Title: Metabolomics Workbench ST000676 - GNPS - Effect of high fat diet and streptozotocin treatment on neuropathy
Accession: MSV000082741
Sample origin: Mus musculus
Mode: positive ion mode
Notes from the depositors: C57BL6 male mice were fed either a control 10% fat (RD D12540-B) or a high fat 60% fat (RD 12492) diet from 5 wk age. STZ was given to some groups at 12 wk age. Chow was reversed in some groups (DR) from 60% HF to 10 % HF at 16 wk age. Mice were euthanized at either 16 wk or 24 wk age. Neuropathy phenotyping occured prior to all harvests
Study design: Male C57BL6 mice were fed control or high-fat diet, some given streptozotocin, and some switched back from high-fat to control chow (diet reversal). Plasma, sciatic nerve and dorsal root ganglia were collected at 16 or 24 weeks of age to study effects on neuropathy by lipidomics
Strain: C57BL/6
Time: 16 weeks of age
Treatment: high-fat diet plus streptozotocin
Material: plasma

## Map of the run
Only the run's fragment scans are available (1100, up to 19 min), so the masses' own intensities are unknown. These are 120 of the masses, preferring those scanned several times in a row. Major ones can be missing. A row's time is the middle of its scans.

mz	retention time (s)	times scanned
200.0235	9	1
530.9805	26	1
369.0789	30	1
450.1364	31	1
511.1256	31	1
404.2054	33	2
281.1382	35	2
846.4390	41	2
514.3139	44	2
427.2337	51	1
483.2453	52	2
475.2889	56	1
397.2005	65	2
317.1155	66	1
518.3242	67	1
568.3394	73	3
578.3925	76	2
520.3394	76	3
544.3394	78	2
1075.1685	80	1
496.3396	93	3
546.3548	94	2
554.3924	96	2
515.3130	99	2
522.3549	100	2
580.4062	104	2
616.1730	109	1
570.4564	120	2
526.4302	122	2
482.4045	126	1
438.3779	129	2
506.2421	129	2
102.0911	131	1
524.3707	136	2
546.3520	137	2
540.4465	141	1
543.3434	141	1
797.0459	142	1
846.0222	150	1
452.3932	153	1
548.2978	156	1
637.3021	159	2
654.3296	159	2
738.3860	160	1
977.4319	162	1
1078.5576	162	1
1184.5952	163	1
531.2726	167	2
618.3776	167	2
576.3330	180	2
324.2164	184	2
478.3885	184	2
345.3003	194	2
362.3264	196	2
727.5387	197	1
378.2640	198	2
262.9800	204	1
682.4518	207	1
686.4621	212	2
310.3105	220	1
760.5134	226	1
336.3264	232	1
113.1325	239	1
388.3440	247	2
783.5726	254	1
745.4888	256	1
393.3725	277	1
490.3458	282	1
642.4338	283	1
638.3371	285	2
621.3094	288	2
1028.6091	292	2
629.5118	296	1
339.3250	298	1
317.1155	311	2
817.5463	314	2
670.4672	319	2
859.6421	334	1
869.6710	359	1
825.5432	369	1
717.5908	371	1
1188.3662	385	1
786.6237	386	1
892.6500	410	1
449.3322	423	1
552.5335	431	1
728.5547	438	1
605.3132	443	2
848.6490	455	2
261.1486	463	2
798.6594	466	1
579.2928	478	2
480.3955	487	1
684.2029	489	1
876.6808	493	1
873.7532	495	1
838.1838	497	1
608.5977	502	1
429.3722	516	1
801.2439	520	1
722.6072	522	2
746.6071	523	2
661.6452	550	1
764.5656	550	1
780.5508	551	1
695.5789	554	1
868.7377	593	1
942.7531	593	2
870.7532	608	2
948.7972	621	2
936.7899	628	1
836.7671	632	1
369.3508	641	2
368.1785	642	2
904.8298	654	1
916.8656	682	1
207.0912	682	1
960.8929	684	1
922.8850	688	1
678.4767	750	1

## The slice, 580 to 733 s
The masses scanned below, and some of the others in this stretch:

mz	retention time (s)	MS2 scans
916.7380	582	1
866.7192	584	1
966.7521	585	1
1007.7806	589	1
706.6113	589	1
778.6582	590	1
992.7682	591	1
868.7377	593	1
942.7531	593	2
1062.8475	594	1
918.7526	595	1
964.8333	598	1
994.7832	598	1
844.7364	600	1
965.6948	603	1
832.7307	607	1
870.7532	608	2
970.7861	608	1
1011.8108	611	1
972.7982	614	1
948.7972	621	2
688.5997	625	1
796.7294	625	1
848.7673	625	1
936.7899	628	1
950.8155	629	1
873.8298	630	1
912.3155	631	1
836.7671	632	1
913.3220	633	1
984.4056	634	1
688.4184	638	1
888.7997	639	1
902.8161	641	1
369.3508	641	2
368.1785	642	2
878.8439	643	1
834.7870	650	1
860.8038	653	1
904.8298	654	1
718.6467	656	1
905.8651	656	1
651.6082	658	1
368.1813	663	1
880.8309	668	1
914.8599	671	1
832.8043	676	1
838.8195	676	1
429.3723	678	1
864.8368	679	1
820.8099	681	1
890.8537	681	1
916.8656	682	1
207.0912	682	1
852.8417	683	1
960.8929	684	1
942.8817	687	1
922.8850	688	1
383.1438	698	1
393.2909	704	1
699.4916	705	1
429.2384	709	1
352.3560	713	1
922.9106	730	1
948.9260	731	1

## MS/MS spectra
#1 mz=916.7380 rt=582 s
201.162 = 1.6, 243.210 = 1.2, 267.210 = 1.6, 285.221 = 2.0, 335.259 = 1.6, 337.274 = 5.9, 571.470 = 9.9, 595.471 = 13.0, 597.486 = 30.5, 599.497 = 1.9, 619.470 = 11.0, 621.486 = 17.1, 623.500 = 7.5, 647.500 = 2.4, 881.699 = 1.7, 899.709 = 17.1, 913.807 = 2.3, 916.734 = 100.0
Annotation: [M+NH4]+ of TG 56:10, C59H94O6 (rule-based lipid annotation).
Peaks: m/z 916.734 C59H98NO6+ (precursor); m/z 899.709 C59H95O6+ loss of NH3; m/z 881.699 C59H93O5+ loss of H2O + NH3; m/z 647.500 C43H67O4+; m/z 623.500 C41H67O4+; m/z 621.486 C41H65O4+; m/z 619.470 C41H63O4+; m/z 597.486 C39H65O4+; m/z 595.471 C39H63O4+; m/z 571.470 C37H63O4+; m/z 337.274 C21H37O3+; m/z 335.259 C21H35O3+; m/z 285.221 C20H29O+; m/z 267.210 C20H27+; m/z 243.210 C18H27+; m/z 201.162 C15H21+

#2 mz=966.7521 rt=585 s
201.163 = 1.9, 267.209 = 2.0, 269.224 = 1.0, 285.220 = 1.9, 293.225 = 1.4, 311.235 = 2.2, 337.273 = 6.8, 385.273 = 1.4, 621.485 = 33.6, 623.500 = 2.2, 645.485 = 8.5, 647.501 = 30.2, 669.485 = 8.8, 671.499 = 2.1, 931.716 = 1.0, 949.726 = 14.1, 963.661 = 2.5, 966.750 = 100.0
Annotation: triacylglycerol; TG 60:13; C63H96O6; [M+NH4]+.
Peaks: m/z 966.750 C63H100NO6+ (precursor); m/z 949.726 C63H97O6+ loss of NH3; m/z 671.499 C45H67O4+; m/z 669.485 C45H65O4+; m/z 647.501 C43H67O4+; m/z 645.485 C43H65O4+; m/z 623.500 C41H67O4+; m/z 621.485 C41H65O4+; m/z 385.273 C25H37O3+; m/z 337.273 C21H37O3+; m/z 311.235 C22H31O+; m/z 293.225 C22H29+; m/z 285.220 C20H29O+; m/z 267.209 C20H27+; m/z 201.163 C15H21+

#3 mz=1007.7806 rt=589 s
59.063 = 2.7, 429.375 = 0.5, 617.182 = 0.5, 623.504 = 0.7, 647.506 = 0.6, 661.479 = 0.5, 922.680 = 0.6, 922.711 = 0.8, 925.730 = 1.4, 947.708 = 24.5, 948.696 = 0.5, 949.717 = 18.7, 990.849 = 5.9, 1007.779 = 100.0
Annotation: Ion formula C65H103N2O6+; adduct and structure open. This ion alone may not settle the call. Confidence 0.96.
Peaks: m/z 1007.779 C65H103N2O6+ (precursor); m/z 949.717 C62H95NO6+•; m/z 947.708 C63H95O6+ loss of C2H8N2; m/z 925.730 C61H97O6+ loss of C4H6N2

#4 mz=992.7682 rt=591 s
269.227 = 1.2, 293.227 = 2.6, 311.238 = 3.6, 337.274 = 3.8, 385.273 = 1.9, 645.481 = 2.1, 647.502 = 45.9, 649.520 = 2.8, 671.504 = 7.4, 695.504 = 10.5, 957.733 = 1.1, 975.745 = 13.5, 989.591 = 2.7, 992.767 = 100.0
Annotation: Level 3: TG 62:14 | C65H98O6 | [M+NH4]+.
Peaks: m/z 992.767 C65H102NO6+ (precursor); m/z 975.745 C65H99O6+ loss of NH3; m/z 695.504 C47H67O4+; m/z 671.504 C45H67O4+; m/z 649.520 C43H69O4+; m/z 647.502 C43H67O4+; m/z 385.273 C25H37O3+; m/z 337.274 C21H37O3+; m/z 311.238 C22H31O+; m/z 293.227 C22H29+

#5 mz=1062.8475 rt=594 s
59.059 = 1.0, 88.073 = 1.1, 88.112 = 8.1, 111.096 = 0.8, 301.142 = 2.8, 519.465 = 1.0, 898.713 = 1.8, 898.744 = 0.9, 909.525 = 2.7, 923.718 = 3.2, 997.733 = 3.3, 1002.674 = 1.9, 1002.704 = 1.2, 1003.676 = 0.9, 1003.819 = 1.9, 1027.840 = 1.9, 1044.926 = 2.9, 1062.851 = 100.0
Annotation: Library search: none. No confident formula. Fragments with one fitting formula: 88.112 C5H14N+, 59.059 C2H7N2+.

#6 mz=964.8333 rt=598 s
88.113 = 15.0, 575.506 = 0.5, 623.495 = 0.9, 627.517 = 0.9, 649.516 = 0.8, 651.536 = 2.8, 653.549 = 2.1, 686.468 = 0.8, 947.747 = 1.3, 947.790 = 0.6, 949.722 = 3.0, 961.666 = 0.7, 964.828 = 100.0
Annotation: Ion formula C62H110NO6+; adduct and structure open. Confidence 0.93. Likely class: Glycerolipids.
Peaks: m/z 964.828 C62H110NO6+ (precursor); m/z 653.549 C43H73O4+; m/z 651.536 C43H71O4+; m/z 649.516 C43H69O4+

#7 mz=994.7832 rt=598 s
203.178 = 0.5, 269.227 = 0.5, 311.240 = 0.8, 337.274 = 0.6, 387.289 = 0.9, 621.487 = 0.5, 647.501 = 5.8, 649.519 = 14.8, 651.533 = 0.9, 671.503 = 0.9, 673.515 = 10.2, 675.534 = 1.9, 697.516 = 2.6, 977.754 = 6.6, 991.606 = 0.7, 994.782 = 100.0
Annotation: Level 3: TG 62:13 | C65H100O6 | [M+NH4]+.
Peaks: m/z 994.782 C65H104NO6+ (precursor); m/z 977.754 C65H101O6+ loss of NH3; m/z 697.516 C47H69O4+; m/z 675.534 C45H71O4+; m/z 673.515 C45H69O4+; m/z 671.503 C45H67O4+; m/z 651.533 C43H71O4+; m/z 649.519 C43H69O4+; m/z 647.501 C43H67O4+; m/z 387.289 C25H39O3+; m/z 337.274 C21H37O3+

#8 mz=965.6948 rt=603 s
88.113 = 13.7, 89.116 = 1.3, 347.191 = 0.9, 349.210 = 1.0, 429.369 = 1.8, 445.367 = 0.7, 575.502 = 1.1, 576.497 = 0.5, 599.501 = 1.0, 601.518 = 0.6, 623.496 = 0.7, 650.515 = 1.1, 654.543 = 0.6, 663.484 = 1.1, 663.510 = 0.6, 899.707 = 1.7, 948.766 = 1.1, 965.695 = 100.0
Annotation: Tentative composition C61H98KO6+. This ion alone may not settle the call.

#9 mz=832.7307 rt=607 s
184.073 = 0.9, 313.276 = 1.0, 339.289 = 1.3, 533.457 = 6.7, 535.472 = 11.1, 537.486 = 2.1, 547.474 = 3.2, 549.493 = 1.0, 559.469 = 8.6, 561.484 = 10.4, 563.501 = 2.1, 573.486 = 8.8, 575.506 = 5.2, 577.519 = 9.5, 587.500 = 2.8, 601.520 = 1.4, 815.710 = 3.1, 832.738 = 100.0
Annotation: Tentative composition C52H98NO6+.
Peaks: m/z 832.738 C52H98NO6+ (precursor); m/z 815.710 C52H95O6+ loss of NH3; m/z 601.520 C39H69O4+; m/z 587.500 C38H67O4+; m/z 577.519 C37H69O4+; m/z 575.506 C37H67O4+; m/z 573.486 C37H65O4+; m/z 563.501 C36H67O4+; m/z 561.484 C36H65O4+; m/z 559.469 C36H63O4+; m/z 547.474 C35H63O4+; m/z 537.486 C34H65O4+; m/z 535.472 C34H63O4+; m/z 533.457 C34H61O4+; m/z 339.289 C21H39O3+

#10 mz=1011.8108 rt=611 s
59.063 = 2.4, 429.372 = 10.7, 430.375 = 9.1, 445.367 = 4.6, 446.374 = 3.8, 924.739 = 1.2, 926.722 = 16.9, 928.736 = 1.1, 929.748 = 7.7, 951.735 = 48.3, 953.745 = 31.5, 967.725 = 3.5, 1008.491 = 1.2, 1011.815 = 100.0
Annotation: Ion formula C65H107N2O6+; adduct and structure open. This ion alone may not settle the call. Confidence 0.96.
Peaks: m/z 1011.815 C65H107N2O6+ (precursor); m/z 953.745 C62H99NO6+•; m/z 951.735 C62H97NO6+•; m/z 929.748 C63H97N2O3+; m/z 926.722 C60H96NO6+ loss of C5H11N; m/z 445.367 C29H49O3+; m/z 429.372 C29H49O2+

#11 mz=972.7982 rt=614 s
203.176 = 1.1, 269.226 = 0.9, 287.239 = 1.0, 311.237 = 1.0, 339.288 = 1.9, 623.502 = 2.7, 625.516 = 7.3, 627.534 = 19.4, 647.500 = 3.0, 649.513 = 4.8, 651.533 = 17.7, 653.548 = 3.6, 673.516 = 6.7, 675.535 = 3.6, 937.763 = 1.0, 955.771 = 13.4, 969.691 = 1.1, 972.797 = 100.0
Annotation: Level 3: TG 60:10 | C63H102O6 | [M+NH4]+.
Peaks: m/z 972.797 C63H106NO6+ (precursor); m/z 955.771 C63H103O6+ loss of NH3; m/z 937.763 C63H101O5+ loss of H2O + NH3; m/z 675.535 C45H71O4+; m/z 673.516 C45H69O4+; m/z 653.548 C43H73O4+; m/z 651.533 C43H71O4+; m/z 647.500 C43H67O4+; m/z 627.534 C41H71O4+; m/z 625.516 C41H69O4+; m/z 623.502 C41H67O4+; m/z 339.288 C21H39O3+; m/z 311.237 C22H31O+; m/z 269.226 C20H29+

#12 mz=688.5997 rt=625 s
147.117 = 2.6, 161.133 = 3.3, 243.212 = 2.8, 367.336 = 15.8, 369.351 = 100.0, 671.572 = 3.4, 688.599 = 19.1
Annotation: Level 3: CE 20:5 | C47H74O2 | [M+NH4]+.
Peaks: m/z 688.599 C47H78NO2+ (precursor); m/z 369.351 C27H45+; m/z 367.336 C27H43+

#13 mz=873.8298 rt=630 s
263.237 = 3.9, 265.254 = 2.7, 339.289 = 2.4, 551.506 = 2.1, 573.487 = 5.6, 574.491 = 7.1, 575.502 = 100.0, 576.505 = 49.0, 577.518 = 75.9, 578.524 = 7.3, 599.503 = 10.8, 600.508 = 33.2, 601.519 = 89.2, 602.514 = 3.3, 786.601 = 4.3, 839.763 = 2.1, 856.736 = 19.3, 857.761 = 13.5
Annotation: Tentative composition C57H109O5+. This spectrum alone may not be enough to confirm it.

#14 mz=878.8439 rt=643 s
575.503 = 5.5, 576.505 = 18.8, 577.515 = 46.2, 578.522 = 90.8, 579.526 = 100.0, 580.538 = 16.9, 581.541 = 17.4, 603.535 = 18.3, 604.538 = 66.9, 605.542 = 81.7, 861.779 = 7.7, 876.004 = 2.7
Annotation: Tentative composition C56H112NO5+.

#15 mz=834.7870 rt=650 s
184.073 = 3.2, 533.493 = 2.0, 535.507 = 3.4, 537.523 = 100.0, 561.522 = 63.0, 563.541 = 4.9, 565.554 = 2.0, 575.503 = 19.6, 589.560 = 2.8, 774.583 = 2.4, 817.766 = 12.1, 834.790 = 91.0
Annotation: Likely formula C53H100O5 ([M+NH4]+, ion C53H104NO5+). Confidence 1.00.
Peaks: m/z 834.790 C53H104NO5+ (precursor); m/z 817.766 C53H101O5+ loss of NH3; m/z 563.541 C37H71O3+; m/z 561.522 C37H69O3+; m/z 537.523 C35H69O3+

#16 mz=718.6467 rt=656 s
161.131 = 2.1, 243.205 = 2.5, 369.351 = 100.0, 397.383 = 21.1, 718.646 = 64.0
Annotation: [M+NH4]+ of CE 22:4, C49H80O2 (rule-based lipid annotation).
Peaks: m/z 718.646 C49H84NO2+ (precursor); m/z 397.383 C29H49+; m/z 369.351 C27H45+

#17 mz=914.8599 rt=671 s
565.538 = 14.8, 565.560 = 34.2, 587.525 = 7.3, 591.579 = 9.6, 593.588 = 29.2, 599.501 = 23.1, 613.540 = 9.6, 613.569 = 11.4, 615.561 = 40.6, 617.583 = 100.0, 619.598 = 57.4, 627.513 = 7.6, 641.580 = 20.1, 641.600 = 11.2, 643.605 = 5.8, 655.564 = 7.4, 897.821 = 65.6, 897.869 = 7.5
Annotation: Ion formula C59H112NO5+; adduct and structure open. Confidence 0.93. Likely class: Glycerolipids.
Peaks: m/z 897.821 C59H109O5+ loss of NH3; m/z 643.605 C43H79O3+; m/z 619.598 C41H79O3+; m/z 617.583 C41H77O3+; m/z 615.561 C40H73NO3+•; m/z 593.588 C39H77O3+; m/z 565.560 C40H71N+•

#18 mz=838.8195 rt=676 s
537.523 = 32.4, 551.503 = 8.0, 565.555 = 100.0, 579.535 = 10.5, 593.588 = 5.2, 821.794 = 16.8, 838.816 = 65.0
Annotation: Tentative composition C53H108NO5+.
Peaks: m/z 838.816 C53H108NO5+ (precursor); m/z 821.794 C53H105O5+ loss of NH3; m/z 593.588 C39H77O3+; m/z 565.555 C37H73O3+; m/z 537.523 C35H69O3+

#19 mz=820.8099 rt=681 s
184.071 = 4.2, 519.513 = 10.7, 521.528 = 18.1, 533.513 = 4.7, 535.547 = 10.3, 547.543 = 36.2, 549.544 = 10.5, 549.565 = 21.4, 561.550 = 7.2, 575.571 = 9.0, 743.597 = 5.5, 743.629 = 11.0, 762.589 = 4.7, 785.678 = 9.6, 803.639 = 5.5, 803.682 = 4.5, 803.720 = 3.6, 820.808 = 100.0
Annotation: Tentative composition C53H106NO4+. Confidence 0.79. Likely class: Fatty Acyls.
Peaks: m/z 820.808 C53H106NO4+ (precursor); m/z 547.543 C37H71O2+; m/z 535.547 C36H71O2+; m/z 521.528 C35H69O2+; m/z 519.513 C35H67O2+

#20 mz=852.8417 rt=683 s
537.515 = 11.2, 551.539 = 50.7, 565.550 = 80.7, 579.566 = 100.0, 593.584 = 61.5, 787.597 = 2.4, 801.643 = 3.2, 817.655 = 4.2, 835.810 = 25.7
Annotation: Likely formula C54H106O5 ([M+NH4]+, ion C54H110NO5+). Confidence 0.80.
Peaks: m/z 835.810 C54H107O5+ loss of NH3; m/z 593.584 C39H77O3+; m/z 579.566 C38H75O3+; m/z 551.539 C36H71O3+

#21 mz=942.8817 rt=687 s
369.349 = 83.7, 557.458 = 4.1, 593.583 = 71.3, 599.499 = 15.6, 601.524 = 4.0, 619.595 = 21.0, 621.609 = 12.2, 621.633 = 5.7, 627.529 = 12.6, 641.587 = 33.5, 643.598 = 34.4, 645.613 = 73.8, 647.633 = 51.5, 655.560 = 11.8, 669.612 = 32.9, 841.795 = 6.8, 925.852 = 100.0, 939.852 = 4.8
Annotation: Tentative composition C61H116NO5+. This ion alone may not settle the call. Confidence 0.85.
Peaks: m/z 925.852 C61H113O5+ loss of NH3; m/z 841.795 C56H105O4+; m/z 647.633 C43H83O3+; m/z 645.613 C43H81O3+; m/z 643.598 C43H79O3+; m/z 641.587 C43H77O3+; m/z 621.633 C45H81+; m/z 593.583 C39H77O3+; m/z 369.349 C27H45+

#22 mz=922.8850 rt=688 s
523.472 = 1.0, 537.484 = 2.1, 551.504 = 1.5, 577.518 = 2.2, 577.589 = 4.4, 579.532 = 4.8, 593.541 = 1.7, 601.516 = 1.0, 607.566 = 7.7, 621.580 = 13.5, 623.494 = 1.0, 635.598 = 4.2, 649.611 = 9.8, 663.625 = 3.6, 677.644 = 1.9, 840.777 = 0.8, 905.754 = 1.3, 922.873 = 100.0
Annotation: Likely formula C58H112O6 ([M+NH4]+, ion C58H116NO6+). Confidence 0.95. Likely class: Glycerolipids.
Peaks: m/z 922.873 C58H116NO6+ (precursor); m/z 677.644 C44H85O4+; m/z 663.625 C43H83O4+; m/z 649.611 C42H81O4+; m/z 635.598 C41H79O4+; m/z 621.580 C40H77O4+; m/z 607.566 C39H75O4+; m/z 579.532 C37H71O4+; m/z 577.589 C39H77O2+; m/z 551.504 C35H67O4+; m/z 537.484 C34H65O4+; m/z 523.472 C33H63O4+

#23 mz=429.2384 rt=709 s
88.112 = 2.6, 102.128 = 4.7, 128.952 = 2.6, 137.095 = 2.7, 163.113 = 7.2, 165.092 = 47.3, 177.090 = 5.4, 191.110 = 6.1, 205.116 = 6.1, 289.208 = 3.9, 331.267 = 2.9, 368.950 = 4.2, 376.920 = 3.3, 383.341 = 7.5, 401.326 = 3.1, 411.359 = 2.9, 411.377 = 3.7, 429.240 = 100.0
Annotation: Tentative composition C24H33N2O5+. Confidence 0.52.
Peaks: m/z 429.240 C24H33N2O5+ (precursor); m/z 177.090 C11H13O2+; m/z 165.092 C10H13O2+; m/z 102.128 C6H16N+; m/z 88.112 C5H14N+

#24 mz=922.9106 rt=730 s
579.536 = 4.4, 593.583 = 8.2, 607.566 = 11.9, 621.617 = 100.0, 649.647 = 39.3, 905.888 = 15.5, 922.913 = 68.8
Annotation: Tentative composition C59H120NO5+.
Peaks: m/z 922.913 C59H120NO5+ (precursor); m/z 905.888 C59H117O5+ loss of NH3; m/z 649.647 C43H85O3+; m/z 621.617 C41H81O3+; m/z 593.583 C39H77O3+

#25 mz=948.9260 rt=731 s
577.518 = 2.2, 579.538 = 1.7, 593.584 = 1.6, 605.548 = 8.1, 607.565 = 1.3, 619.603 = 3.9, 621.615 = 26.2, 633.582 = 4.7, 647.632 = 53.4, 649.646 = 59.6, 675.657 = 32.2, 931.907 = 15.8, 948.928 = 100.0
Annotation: Tentative composition C61H122NO5+.
Peaks: m/z 948.928 C61H122NO5+ (precursor); m/z 931.907 C61H119O5+ loss of NH3; m/z 649.646 C43H85O3+; m/z 647.632 C43H83O3+; m/z 621.615 C41H81O3+; m/z 619.603 C41H79O3+

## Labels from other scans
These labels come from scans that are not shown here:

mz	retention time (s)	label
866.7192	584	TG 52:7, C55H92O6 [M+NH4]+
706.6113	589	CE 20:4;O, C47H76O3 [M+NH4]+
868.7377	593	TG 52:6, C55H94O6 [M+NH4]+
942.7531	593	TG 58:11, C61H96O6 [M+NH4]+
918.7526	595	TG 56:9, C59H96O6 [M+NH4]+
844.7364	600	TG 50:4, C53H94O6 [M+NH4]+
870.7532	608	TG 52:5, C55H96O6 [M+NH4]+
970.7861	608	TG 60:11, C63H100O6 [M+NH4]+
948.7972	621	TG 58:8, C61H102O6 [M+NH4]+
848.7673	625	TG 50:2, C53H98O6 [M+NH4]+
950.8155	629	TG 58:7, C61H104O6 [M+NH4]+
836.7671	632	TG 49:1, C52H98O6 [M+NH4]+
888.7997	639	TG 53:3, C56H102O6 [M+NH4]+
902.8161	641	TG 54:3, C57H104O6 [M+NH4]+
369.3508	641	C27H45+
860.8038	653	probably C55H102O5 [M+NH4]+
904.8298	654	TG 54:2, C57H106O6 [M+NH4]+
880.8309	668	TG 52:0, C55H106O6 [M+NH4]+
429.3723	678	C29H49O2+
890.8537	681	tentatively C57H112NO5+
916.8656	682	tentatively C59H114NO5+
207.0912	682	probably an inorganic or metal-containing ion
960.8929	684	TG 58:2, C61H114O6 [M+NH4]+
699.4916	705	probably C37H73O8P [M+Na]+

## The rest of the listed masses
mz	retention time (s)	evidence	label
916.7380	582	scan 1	TG 56:10, C59H94O6 [M+NH4]+
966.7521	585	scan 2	TG 60:13, C63H96O6 [M+NH4]+
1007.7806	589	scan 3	probably C65H103N2O6+
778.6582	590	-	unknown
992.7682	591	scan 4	TG 62:14, C65H98O6 [M+NH4]+
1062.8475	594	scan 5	unknown
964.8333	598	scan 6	C62H110NO6+
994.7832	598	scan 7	TG 62:13, C65H100O6 [M+NH4]+
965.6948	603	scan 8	tentatively C61H98KO6+
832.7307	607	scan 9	tentatively C52H98NO6+
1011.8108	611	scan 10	probably C65H107N2O6+
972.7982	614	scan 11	TG 60:10, C63H102O6 [M+NH4]+
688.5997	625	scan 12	CE 20:5, C47H74O2 [M+NH4]+
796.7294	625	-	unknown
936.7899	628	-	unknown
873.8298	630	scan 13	tentatively C57H109O5+
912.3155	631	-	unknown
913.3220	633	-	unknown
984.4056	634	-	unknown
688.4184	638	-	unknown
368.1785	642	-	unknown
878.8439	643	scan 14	tentatively C56H112NO5+
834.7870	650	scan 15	probably C53H100O5 [M+NH4]+
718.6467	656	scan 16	CE 22:4, C49H80O2 [M+NH4]+
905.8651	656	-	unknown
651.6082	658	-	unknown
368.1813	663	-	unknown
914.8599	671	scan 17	C59H112NO5+
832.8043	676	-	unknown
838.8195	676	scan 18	tentatively C53H108NO5+
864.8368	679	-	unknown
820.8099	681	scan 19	tentatively C53H106NO4+
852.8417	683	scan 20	probably C54H106O5 [M+NH4]+
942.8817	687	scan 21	tentatively C61H116NO5+
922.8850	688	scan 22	probably C58H112O6 [M+NH4]+
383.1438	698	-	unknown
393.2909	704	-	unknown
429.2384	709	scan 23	tentatively C24H33N2O5+
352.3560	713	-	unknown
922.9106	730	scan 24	tentatively C59H120NO5+
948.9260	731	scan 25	tentatively C61H122NO5+